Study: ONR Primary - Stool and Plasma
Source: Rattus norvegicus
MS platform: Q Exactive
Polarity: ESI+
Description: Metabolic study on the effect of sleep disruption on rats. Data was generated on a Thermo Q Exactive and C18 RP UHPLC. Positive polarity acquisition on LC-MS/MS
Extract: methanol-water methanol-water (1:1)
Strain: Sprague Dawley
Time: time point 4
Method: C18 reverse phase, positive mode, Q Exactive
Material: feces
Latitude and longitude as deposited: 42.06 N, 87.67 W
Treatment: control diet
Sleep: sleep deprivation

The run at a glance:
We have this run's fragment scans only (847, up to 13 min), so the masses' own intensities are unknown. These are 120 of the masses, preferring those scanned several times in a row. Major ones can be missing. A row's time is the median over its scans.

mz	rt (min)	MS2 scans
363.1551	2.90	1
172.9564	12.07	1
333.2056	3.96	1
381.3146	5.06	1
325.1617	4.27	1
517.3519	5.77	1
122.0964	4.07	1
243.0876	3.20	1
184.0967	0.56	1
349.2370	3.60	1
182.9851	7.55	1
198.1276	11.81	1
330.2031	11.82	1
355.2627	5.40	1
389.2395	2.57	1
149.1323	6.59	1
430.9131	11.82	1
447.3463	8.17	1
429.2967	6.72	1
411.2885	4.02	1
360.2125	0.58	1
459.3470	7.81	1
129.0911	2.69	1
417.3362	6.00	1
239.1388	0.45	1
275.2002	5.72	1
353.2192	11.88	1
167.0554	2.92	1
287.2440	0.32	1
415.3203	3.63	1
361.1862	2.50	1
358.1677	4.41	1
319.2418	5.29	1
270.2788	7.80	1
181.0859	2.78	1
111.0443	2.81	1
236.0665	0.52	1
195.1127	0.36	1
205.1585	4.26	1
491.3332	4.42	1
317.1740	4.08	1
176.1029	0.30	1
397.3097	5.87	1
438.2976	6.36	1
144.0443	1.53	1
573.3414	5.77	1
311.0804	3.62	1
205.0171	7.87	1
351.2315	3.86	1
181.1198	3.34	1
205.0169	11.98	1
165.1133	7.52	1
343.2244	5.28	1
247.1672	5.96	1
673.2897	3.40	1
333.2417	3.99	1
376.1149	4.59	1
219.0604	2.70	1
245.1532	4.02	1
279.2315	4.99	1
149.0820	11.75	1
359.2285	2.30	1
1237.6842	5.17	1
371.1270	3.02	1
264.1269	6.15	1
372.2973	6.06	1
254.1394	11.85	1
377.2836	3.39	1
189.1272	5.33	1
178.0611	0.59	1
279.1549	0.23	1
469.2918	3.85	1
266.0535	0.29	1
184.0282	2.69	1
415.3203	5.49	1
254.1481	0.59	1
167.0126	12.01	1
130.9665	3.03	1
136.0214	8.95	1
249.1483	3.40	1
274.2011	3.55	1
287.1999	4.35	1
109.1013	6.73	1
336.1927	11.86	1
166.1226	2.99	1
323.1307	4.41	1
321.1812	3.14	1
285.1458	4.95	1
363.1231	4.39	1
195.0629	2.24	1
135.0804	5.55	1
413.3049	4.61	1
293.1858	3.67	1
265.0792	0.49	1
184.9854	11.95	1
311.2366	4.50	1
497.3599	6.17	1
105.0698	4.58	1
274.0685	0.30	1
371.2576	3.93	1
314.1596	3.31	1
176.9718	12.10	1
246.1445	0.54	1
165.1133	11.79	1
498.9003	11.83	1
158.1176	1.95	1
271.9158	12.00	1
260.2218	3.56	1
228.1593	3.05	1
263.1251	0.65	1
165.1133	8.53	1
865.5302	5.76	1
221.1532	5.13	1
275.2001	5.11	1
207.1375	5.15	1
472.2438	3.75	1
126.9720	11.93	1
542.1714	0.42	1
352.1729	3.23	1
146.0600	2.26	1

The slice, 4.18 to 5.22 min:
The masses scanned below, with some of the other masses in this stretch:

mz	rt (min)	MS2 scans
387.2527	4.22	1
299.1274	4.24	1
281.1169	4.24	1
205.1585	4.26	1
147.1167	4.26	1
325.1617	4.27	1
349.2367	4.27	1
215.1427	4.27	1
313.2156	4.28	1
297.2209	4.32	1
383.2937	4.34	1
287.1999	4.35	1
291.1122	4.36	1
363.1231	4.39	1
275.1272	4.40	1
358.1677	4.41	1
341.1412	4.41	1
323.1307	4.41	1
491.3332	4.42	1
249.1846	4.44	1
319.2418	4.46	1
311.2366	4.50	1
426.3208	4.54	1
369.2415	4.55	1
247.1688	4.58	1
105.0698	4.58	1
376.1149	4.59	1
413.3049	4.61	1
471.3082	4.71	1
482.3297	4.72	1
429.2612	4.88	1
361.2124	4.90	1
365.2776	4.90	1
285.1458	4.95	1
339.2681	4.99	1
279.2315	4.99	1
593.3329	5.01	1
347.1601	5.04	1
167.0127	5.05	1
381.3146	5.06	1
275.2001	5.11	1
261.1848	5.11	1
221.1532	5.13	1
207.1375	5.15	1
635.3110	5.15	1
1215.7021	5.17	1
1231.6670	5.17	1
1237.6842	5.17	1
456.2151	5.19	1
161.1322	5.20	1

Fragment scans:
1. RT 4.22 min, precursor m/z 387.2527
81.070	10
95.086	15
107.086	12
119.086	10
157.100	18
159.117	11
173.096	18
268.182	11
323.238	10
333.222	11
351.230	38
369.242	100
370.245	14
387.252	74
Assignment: C24H35O4+; most likely C24H34O4 as [M+H]+. No structure assigned. Estimated probability 0.84. Class: Steroids and steroid derivatives.
Peaks: 81.070: C6H9+; 95.086: C7H11+; 107.086: C8H11+; 119.086: C9H11+; 157.100: C12H13+; 159.117: C12H15+; 173.096: C12H13O+; 268.182: C19H24O+•; 323.238: C23H31O+; 333.222: C24H29O+; 369.242: C24H33O3+; 387.252: C24H35O4+ (precursor)

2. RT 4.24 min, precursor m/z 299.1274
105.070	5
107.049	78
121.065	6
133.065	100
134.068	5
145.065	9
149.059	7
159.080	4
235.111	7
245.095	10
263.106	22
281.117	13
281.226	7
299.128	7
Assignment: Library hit: Enterolactone; C18H18O4; [M+H]+; O=C1OCC(Cc2cccc(O)c2)C1Cc1cccc(O)c1. No standard was run, so an isomer is possible. Compound class: Lignans, neolignans and related compounds > Furanoid lignans.
Peaks: 105.070: C8H9+; 107.049: C7H7O+ (*Cc1cccc(O)c1); 121.065: C8H9O+; 133.065: C9H9O+; 145.065: C10H9O+; 149.059: C9H9O2+; 159.080: C11H11O+; 245.095: C18H13O+; 263.106: C18H15O2+; 281.117: C18H17O3+; 299.128: C18H19O4+ (precursor)

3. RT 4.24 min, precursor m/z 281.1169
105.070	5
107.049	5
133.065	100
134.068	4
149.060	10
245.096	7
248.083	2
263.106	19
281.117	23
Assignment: Appears at about the same time as scan 2, and together they fit one molecule, C18H18O4, as [M+H]+ there and [M+H-H2O]+ here. So this ion is probably C18H17O3+.
Peaks: 105.070: C8H9+; 107.049: C7H7O+; 133.065: C9H9O+; 149.060: C9H9O2+; 245.096: C18H13O+; 263.106: C18H15O2+; 281.117: C18H17O3+ (precursor)

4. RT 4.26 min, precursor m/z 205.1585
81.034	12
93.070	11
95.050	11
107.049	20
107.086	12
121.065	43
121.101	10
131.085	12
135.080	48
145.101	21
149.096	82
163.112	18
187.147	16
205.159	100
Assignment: Composition C14H21O+; not identified further. Estimated probability 1.00.
Peaks: 81.034: C5H5O+; 93.070: C7H9+; 95.050: C6H7O+; 107.049: C7H7O+; 107.086: C8H11+; 121.065: C8H9O+; 121.101: C9H13+; 131.085: C10H11+; 135.080: C9H11O+; 145.101: C11H13+; 149.096: C10H13O+; 163.112: C11H15O+; 187.147: C14H19+; 205.159: C14H21O+ (precursor)

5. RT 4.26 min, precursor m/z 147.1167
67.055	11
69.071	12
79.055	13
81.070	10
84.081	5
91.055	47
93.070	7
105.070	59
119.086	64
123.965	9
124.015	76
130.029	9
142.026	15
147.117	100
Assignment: Composition C11H15+; not identified further. Estimated probability 1.00.
Peaks: 67.055: C5H7+; 69.071: C5H9+; 79.055: C6H7+; 81.070: C6H9+; 91.055: C7H7+; 93.070: C7H9+; 105.070: C8H9+; 119.086: C9H11+; 147.117: C11H15+ (precursor)

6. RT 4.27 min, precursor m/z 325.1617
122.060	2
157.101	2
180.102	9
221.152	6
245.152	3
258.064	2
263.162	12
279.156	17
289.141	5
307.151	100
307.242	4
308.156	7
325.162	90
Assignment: Best ion formula, uncertain: C15H26NaO6+. Estimated probability 0.65.
Peaks: 221.152: C12H22NaO2+; 263.162: C14H24NaO3+; 279.156: C14H24NaO4+; 307.151: C15H24NaO5+; 325.162: C15H26NaO6+ (precursor)

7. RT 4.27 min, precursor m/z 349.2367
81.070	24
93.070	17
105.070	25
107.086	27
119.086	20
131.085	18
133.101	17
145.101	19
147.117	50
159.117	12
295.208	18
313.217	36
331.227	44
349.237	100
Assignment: [M+H]+ of C21H32O4; a weak lead is Alfadolone, CC12CC(=O)C3C(CCC4CC(O)CCC43C)C1CCC2C(=O)CO or something close to it. Estimated probability 0.67.
Peaks: 81.070: C6H9+; 93.070: C7H9+; 105.070: C8H9+; 107.086: C8H11+; 119.086: C9H11+; 131.085: C10H11+; 133.101: C10H13+; 145.101: C11H13+; 147.117: C11H15+; 159.117: C12H15+; 313.217: C21H29O2+; 331.227: C21H31O3+; 349.237: C21H33O4+ (precursor)
Possible structures for C21H32O4 [M+H]+ (probability): Alfadolone, CC12CC(=O)C3C(CCC4CC(O)CCC43C)C1CCC2C(=O)CO (0.23); CC(=O)C1(O)CCC2C3CCC4CC(O)CCC4(C)C3C(=O)CC21C (0.20); CC(=O)C1CCC2C3CCC4CC(O)C(O)CC4(C)C3C(=O)CC12C (0.07); none of these (0.50)

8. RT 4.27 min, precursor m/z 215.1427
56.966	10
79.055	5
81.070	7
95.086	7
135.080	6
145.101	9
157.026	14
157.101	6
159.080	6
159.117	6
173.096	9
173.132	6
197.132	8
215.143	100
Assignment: Best ion formula, uncertain: C15H19O+. Estimated probability 0.89.
Peaks: 79.055: C6H7+; 81.070: C6H9+; 95.086: C7H11+; 135.080: C9H11O+; 145.101: C11H13+; 157.101: C12H13+; 159.080: C11H11O+; 159.117: C12H15+; 173.096: C12H13O+; 173.132: C13H17+; 197.132: C15H17+; 215.143: C15H19O+ (precursor)

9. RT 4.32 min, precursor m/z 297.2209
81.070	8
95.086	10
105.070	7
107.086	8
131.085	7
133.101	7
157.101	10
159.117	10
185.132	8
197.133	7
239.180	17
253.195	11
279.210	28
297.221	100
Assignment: Composition C21H29O+; not identified further. Estimated probability 1.00. Class: Steroids and steroid derivatives.
Peaks: 81.070: C6H9+; 95.086: C7H11+; 105.070: C8H9+; 107.086: C8H11+; 131.085: C10H11+; 133.101: C10H13+; 157.101: C12H13+; 159.117: C12H15+; 185.132: C14H17+; 197.133: C15H17+; 239.180: C18H23+; 253.195: C19H25+; 279.210: C21H27+; 297.221: C21H29O+ (precursor)
Possible structures for C21H30O2 [M+H-H2O]+ (probability): 16-Dehydropregnenolone, CC(=O)C1=CCC2C3CC=C4CC(O)CCC4(C)C3CCC12C (0.15); 3alpha-Ethynyl-3-hydroxy-5alpha-androstan-17-one, C#CC1(O)CCC2(C)C(CCC3C4CCC(=O)C4(C)CCC32)C1 (0.06); 17-alpha-Pregn-5-en-20-yne-3-beta,17-beta-diol, C#CC1(O)CCC2C3CC=C4CC(O)CCC4(C)C3CCC21C (0.05); C#CCC12CCC3C(CCC4CC(O)CCC43C)C1CCC2=O (0.05); CC12CCC3C(CC=C4CC(O)CCC43C)C1CCC2=CC=O (0.04); none of these (0.65)

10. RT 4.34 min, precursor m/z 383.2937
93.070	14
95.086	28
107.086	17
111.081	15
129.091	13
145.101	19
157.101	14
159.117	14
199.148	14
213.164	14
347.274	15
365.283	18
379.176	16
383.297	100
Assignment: Composition C26H39O2+; not identified further. Estimated probability 1.00. Class: Steroids and steroid derivatives.
Peaks: 93.070: C7H9+; 95.086: C7H11+; 107.086: C8H11+; 111.081: C7H11O+; 129.091: C7H13O2+; 145.101: C11H13+; 157.101: C12H13+; 159.117: C12H15+; 199.148: C15H19+; 213.164: C16H21+; 347.274: C26H35+; 365.283: C26H37O+; 383.297: C26H39O2+ (precursor)

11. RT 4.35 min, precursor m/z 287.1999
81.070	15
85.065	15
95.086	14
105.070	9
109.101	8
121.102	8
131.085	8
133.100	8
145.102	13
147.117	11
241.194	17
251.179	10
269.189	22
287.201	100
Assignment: Composition C19H27O2+; not identified further. Estimated probability 1.00.
Peaks: 81.070: C6H9+; 85.065: C5H9O+; 95.086: C7H11+; 105.070: C8H9+; 109.101: C8H13+; 121.102: C9H13+; 131.085: C10H11+; 133.100: C10H13+; 145.102: C11H13+; 147.117: C11H15+; 241.194: C18H25+; 251.179: C19H23+; 269.189: C19H25O+; 287.201: C19H27O2+ (precursor)

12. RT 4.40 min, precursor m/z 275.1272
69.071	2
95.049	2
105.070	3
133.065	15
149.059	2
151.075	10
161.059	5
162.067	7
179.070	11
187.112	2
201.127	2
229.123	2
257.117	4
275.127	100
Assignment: Composition C16H19O4+; not identified further. Estimated probability 1.00.
Peaks: 69.071: C5H9+; 95.049: C6H7O+; 105.070: C8H9+; 133.065: C9H9O+; 149.059: C9H9O2+; 151.075: C9H11O2+; 161.059: C10H9O2+; 162.067: C10H10O2+•; 179.070: C10H11O3+; 187.112: C13H15O+; 201.127: C14H17O+; 229.123: C15H17O2+; 257.117: C16H17O3+; 275.127: C16H19O4+ (precursor)

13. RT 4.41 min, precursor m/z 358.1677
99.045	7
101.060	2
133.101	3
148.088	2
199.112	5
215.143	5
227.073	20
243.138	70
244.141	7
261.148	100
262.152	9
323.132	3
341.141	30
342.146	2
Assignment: C17H28NO5S+; most likely C17H24O5S as [M+NH4]+. No structure assigned. Estimated probability 0.97.
Peaks: 99.045: C5H7O2+; 199.112: C14H15O+; 215.143: C15H19O+; 227.073: C11H15O3S+; 243.138: C16H19O2+; 261.148: C16H21O3+; 341.141: C17H25O5S+

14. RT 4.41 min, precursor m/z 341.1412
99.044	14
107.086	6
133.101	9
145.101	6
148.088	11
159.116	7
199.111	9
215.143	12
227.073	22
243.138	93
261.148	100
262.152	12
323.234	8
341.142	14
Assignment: Elutes with scan 13, and together they fit one molecule, C17H24O5S, as [M+NH4]+ there and [M+H]+ here. So this ion is probably C17H25O5S+.
Peaks: 99.044: C5H7O2+; 107.086: C8H11+; 133.101: C10H13+; 145.101: C11H13+; 148.088: C10H12O+•; 159.116: C12H15+; 199.111: C14H15O+; 215.143: C15H19O+; 243.138: C16H19O2+; 261.148: C16H21O3+; 341.142: C17H25O5S+ (precursor)

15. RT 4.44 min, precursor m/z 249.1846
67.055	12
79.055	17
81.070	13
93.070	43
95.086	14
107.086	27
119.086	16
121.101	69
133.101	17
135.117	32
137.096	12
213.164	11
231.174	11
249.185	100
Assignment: Composition C16H25O2+; not identified further. Estimated probability 1.00.
Peaks: 67.055: C5H7+; 79.055: C6H7+; 81.070: C6H9+; 93.070: C7H9+; 95.086: C7H11+; 107.086: C8H11+; 119.086: C9H11+; 121.101: C9H13+; 133.101: C10H13+; 135.117: C10H15+; 137.096: C9H13O+; 213.164: C16H21+; 231.174: C16H23O+; 249.185: C16H25O2+ (precursor)

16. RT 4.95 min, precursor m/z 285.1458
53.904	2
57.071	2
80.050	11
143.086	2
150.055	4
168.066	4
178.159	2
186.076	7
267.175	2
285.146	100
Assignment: Best ion formula, uncertain: C16H22NaO3+. A better scan would help confirm this.

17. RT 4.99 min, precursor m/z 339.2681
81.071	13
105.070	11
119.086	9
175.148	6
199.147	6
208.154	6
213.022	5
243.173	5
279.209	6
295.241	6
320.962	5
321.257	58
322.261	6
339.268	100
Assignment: Best ion formula, uncertain: C24H35O+. Estimated probability 0.59.
Peaks: 81.071: C6H9+; 105.070: C8H9+; 119.086: C9H11+; 175.148: C13H19+; 295.241: C22H31+; 321.257: C24H33+; 339.268: C24H35O+ (precursor)

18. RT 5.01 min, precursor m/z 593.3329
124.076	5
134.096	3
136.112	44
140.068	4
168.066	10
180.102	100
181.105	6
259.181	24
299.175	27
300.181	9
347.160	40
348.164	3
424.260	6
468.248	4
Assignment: Tentatively Urobilinogen, CCC1=C(C)C(Cc2[nH]c(Cc3[nH]c(CC4NC(=O)C(C)=C4CC)c(C)c3CCC(=O)O)c(CCC(=O)O)c2C)NC1=O (C33H44N4O6, [M+H]+). Estimated probability 0.61. Class: Tetrapyrroles and derivatives.
Peaks: 124.076: C7H10NO+; 136.112: C9H14N+; 168.066: C8H10NO3+; 180.102: C10H14NO2+; 259.181: C16H23N2O+; 299.175: C18H23N2O2+; 347.160: C18H23N2O5+; 424.260: C25H34N3O3+
Possible structures for C33H44N4O6 [M+H]+ (probability): Urobilinogen, CCC1=C(C)C(Cc2[nH]c(Cc3[nH]c(CC4NC(=O)C(C)=C4CC)c(C)c3CCC(=O)O)c(CCC(=O)O)c2C)NC1=O (0.61); CCC1=C(C)C(Cc2[nH]c(Cc3[nH]c(CC4NC(=O)C(CC)=C4C)c(C)c3CCC(=O)O)c(CCC(=O)O)c2C)NC1=O (0.08); none of these (0.31)

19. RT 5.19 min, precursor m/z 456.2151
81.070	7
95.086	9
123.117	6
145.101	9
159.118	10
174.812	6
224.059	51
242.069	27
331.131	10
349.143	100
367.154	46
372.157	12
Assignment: Low-mass fragments fit 145.101 C11H13+, 123.117 C9H15+, 95.086 C7H11+, 81.070 C6H9+.

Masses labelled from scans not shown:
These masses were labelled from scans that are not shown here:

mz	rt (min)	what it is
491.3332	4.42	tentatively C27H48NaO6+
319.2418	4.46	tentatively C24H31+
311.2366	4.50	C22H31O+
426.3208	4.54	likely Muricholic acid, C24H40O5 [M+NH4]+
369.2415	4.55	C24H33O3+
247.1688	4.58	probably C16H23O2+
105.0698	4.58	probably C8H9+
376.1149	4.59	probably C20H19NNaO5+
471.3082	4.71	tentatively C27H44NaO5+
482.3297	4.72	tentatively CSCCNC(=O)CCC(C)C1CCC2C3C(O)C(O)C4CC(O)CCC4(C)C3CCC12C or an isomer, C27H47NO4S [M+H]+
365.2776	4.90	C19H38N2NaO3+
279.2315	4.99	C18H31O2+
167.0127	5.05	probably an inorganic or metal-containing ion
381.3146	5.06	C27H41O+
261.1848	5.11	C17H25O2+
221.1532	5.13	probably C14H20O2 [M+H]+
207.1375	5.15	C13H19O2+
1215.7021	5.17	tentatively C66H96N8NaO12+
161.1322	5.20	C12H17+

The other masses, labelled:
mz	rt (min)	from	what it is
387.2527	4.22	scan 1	probably C24H34O4 [M+H]+
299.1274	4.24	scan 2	putatively Enterolactone, C18H18O4 [M+H]+
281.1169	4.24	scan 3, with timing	probably [M+H-H2O]+ of the molecule that gives 299.1274 (putatively Enterolactone)
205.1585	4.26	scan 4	C14H21O+
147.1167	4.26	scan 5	C11H15+
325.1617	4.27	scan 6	tentatively C15H26NaO6+
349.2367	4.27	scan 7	tentatively Alfadolone or an isomer, C21H32O4 [M+H]+
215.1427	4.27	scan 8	tentatively C15H19O+
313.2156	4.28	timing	probably [M+H-2H2O]+ of the molecule that gives 349.2367 (tentatively Alfadolone or an isomer)
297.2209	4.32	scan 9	C21H29O+
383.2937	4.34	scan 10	C26H39O2+
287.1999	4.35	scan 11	C19H27O2+
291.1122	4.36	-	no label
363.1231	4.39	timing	probably [M+Na]+ of the molecule that gives 358.1677 (C17H24O5S)
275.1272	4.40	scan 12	C16H19O4+
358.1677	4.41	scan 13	probably C17H24O5S [M+NH4]+
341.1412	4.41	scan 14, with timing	probably [M+H]+ of the molecule that gives 358.1677 (C17H24O5S)
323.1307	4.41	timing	probably [M+H-H2O]+ of the molecule that gives 358.1677 (C17H24O5S)
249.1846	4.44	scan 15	C16H25O2+
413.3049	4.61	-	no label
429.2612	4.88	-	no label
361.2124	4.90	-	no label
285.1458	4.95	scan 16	tentatively C16H22NaO3+
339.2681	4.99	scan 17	tentatively C24H35O+
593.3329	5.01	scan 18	tentatively Urobilinogen, C33H44N4O6 [M+H]+
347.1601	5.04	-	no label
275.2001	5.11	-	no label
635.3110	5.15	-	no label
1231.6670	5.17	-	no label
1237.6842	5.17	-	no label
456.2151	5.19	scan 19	no label

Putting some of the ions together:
- At 4.24 min, 2 masses probably come from one molecule, putatively Enterolactone (C18H18O4): 299.1274 [M+H]+ and 281.1169 [M+H-H2O]+.
- At 4.27 min, 2 masses probably come from one molecule, tentatively Alfadolone or an isomer (C21H32O4): 349.2367 [M+H]+ and 313.2156 [M+H-2H2O]+.
- At 4.41 min, 4 masses probably come from one molecule, C17H24O5S: 358.1677 [M+NH4]+, 341.1412 [M+H]+, 363.1231 [M+Na]+ and 323.1307 [M+H-H2O]+.